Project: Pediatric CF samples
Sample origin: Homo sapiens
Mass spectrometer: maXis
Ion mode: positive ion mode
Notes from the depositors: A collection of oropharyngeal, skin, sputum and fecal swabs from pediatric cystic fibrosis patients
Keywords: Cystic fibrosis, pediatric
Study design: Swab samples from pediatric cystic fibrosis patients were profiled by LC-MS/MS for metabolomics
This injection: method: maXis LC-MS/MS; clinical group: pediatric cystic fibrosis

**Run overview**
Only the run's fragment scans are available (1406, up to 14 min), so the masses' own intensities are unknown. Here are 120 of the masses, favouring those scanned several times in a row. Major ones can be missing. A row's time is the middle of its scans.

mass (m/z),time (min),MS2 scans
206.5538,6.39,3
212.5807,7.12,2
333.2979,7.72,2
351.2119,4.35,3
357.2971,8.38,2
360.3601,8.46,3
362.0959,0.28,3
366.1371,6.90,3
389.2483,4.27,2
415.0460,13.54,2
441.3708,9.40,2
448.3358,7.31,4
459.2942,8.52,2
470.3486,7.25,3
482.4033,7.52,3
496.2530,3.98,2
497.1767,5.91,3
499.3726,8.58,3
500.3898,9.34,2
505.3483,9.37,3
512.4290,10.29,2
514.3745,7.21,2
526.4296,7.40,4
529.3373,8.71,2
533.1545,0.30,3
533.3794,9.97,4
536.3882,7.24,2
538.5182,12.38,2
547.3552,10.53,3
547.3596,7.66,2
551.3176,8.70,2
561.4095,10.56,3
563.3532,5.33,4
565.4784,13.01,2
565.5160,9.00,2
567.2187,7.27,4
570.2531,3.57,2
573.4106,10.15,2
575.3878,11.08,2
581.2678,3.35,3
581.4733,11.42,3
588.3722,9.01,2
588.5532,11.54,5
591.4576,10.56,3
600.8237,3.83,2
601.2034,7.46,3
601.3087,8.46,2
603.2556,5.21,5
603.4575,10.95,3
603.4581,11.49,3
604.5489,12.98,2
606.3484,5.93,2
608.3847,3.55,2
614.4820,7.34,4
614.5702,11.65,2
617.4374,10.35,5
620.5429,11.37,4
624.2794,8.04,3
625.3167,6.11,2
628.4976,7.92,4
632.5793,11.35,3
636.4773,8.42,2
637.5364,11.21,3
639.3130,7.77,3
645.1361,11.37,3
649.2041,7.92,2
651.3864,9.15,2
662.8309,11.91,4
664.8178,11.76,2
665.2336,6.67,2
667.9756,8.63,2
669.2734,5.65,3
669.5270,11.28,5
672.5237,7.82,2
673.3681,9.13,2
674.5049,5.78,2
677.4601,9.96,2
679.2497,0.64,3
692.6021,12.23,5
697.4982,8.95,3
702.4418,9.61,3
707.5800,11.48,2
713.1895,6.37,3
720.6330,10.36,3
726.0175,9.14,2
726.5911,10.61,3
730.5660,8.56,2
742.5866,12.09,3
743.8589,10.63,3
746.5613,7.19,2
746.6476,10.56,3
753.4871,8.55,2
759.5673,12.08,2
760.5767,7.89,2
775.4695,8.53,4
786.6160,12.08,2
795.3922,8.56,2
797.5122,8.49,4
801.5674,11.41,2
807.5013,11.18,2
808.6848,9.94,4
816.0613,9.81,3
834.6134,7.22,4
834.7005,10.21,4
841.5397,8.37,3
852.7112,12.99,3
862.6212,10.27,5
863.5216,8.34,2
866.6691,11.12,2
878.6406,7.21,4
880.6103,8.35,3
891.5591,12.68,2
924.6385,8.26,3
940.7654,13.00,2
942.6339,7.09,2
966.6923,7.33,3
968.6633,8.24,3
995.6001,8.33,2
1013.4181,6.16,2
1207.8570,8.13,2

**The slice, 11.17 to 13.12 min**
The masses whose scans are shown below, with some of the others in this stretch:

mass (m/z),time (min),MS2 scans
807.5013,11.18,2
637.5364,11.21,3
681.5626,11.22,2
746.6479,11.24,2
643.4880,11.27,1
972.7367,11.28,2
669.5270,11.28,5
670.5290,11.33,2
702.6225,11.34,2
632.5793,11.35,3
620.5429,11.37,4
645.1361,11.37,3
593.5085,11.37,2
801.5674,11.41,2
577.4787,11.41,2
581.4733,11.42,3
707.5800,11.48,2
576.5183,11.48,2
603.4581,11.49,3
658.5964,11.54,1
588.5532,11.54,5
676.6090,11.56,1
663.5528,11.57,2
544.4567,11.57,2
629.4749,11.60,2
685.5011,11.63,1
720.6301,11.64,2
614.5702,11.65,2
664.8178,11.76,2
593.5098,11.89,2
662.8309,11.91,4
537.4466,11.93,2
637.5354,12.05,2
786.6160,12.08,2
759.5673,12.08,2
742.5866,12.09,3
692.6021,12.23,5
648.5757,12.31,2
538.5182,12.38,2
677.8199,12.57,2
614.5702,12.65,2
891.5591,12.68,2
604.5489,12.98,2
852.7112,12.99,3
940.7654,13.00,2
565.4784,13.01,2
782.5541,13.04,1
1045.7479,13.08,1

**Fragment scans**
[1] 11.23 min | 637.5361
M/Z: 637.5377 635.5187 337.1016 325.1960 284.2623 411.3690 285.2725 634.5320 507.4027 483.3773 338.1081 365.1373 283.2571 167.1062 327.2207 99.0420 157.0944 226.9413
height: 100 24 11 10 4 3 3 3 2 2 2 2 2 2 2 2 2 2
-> Tentative composition C39H73O6+. This scan alone may not settle the call.

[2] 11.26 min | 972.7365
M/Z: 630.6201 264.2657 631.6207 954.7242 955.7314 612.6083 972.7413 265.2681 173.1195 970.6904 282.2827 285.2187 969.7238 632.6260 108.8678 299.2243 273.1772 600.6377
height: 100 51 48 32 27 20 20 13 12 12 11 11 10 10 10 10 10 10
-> Losses from the precursor: H2O to 954.7242. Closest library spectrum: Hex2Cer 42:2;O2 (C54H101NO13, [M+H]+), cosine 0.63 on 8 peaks; too weak to name it.

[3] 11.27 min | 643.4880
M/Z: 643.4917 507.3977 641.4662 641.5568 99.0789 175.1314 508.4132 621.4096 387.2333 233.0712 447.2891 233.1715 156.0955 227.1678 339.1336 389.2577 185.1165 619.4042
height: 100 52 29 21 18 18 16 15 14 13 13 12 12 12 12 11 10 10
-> Tentative composition C38H68NaO6+. This scan alone may not settle the call.

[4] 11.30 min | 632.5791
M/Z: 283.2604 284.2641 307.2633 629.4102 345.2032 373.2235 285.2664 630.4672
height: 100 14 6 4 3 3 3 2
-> Ion formula C37H78NO6+; adduct and structure open. This scan alone may not settle the call.

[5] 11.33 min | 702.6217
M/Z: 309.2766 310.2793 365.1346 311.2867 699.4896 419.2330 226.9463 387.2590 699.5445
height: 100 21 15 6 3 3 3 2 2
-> Tentative composition C41H84NO7+. Estimated probability 0.55.

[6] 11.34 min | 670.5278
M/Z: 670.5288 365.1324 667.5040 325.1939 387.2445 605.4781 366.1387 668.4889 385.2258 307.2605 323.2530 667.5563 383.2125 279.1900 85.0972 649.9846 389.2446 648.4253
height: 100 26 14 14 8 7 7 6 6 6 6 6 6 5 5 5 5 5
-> No annotation.

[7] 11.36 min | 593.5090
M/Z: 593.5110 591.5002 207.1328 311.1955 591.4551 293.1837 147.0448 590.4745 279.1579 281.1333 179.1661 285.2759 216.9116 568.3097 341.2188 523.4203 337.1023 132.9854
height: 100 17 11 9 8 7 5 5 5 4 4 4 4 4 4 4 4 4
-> Tentative composition C35H70NaO5+. Another ion of the same compound would help confirm this.

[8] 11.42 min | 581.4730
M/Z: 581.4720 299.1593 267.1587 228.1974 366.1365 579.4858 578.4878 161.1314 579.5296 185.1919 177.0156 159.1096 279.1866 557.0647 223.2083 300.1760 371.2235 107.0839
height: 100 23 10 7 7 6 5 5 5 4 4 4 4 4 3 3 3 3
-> Ion formula C33H66NaO6+; adduct and structure open. Another ion of the same compound would help confirm this.

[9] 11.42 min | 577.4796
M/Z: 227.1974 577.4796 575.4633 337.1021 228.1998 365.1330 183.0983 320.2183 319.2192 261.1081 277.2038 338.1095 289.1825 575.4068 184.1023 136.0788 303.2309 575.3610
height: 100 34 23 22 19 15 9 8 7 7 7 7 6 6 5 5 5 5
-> Tentative composition C36H65O5+. This scan alone may not settle the call. Some main peaks are unassigned, so the spectrum may be mixed.

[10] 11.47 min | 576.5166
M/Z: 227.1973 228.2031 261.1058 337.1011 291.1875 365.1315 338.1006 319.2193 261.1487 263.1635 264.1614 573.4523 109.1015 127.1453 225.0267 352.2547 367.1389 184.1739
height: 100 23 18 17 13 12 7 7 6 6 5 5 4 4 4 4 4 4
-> Likely formula C33H66O6 ([M+NH4]+, ion C33H70NO6+). Some main peaks are unassigned, so the spectrum may be mixed.

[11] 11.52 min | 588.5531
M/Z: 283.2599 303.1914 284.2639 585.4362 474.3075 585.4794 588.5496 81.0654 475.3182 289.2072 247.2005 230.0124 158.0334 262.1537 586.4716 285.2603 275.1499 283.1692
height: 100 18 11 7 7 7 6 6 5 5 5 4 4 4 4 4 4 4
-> Tentative composition C35H74NO5+. This scan alone may not settle the call. Some main peaks are unassigned, so the spectrum may be mixed.

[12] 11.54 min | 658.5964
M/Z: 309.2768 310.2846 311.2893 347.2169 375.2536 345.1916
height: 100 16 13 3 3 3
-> Tentative composition C39H80NO6+. Estimated probability 0.59.
Ranked candidates for C39H76O6 [M+NH4]+:
  CCCCCCCCC=CCCCCCCCC(=O)OCCOCCOCCOCCOCCCCCCCCCCCCC (in silico) 0.15
  none of these 0.85

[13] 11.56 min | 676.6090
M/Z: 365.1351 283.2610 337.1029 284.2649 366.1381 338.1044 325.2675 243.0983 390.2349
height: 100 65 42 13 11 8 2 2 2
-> Tentative composition C39H82NO7+.

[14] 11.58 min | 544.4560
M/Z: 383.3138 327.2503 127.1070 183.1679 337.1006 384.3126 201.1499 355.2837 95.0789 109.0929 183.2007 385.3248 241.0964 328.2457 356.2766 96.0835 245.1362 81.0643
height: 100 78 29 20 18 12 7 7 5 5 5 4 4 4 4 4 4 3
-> Likely formula C31H58O6 ([M+NH4]+, ion C31H62NO6+). This scan alone may not settle the call. Estimated probability 0.93.

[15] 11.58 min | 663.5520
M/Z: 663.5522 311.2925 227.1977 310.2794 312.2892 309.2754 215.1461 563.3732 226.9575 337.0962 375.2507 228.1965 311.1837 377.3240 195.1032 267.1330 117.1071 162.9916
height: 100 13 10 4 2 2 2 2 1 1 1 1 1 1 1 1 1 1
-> Tentative composition C41H75O6+. This scan alone may not settle the call.

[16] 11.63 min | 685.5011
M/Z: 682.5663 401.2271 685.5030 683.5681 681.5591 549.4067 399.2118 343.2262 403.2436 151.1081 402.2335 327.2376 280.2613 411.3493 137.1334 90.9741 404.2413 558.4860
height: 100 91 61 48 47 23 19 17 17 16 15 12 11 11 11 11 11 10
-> Unassigned.

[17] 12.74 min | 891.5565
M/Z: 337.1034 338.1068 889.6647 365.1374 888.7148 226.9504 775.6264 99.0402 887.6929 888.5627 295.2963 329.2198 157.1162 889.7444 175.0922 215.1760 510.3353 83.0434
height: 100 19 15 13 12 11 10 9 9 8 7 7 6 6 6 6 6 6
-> No annotation.

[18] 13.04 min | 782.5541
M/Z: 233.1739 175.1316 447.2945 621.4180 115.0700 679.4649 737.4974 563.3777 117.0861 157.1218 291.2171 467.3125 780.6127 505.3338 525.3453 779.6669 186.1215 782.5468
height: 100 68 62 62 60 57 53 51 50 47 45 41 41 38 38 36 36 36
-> Losses from the precursor: C2H7N to 737.4974. Low-mass fragments fit 157.1218 C9H17O2+.

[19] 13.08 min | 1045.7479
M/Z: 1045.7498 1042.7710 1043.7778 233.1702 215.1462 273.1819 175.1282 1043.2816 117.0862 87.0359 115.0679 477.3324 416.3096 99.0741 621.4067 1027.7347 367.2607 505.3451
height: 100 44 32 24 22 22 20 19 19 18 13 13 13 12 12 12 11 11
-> Losses from the precursor: H2O to 1027.7347.

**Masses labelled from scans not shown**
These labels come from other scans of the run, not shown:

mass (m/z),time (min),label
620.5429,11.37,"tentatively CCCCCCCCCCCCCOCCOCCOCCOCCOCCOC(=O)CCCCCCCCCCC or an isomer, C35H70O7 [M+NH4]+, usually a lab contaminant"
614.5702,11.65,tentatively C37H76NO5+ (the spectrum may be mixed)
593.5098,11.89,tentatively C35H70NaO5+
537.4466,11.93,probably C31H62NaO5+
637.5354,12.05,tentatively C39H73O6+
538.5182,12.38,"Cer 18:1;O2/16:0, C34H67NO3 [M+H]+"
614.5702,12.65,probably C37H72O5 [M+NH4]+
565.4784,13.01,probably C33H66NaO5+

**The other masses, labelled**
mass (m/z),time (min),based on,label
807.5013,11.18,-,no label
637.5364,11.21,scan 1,tentatively C39H73O6+
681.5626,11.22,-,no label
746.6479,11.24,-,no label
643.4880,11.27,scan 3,tentatively C38H68NaO6+
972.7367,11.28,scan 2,no label
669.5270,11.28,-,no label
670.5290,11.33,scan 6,no label
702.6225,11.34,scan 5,tentatively C41H84NO7+
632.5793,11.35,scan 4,probably C37H78NO6+
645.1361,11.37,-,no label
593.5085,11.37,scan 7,tentatively C35H70NaO5+
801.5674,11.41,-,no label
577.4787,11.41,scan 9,tentatively C36H65O5+ (the spectrum may be mixed)
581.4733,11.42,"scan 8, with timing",probably [M+Na]+ of the molecule that gives 576.5183 (C33H66O6)
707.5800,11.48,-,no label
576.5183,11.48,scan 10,probably C33H66O6 [M+NH4]+ (the spectrum may be mixed)
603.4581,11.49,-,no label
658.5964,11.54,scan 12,tentatively C39H80NO6+
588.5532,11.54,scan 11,tentatively C35H74NO5+ (the spectrum may be mixed)
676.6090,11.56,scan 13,tentatively C39H82NO7+
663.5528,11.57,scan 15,tentatively C41H75O6+
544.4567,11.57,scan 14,probably C31H58O6 [M+NH4]+
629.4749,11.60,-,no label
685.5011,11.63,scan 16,no label
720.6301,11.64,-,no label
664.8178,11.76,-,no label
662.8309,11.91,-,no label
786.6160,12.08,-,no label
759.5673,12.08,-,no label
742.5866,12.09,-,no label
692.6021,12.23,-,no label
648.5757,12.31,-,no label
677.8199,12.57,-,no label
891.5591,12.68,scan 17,no label
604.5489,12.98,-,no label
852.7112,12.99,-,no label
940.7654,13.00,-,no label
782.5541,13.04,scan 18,no label
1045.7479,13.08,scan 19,no label

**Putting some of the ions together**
- At 11.48 min, 2 masses probably come from one molecule, C33H66O6: 576.5183 [M+NH4]+ and 581.4733 [M+Na]+.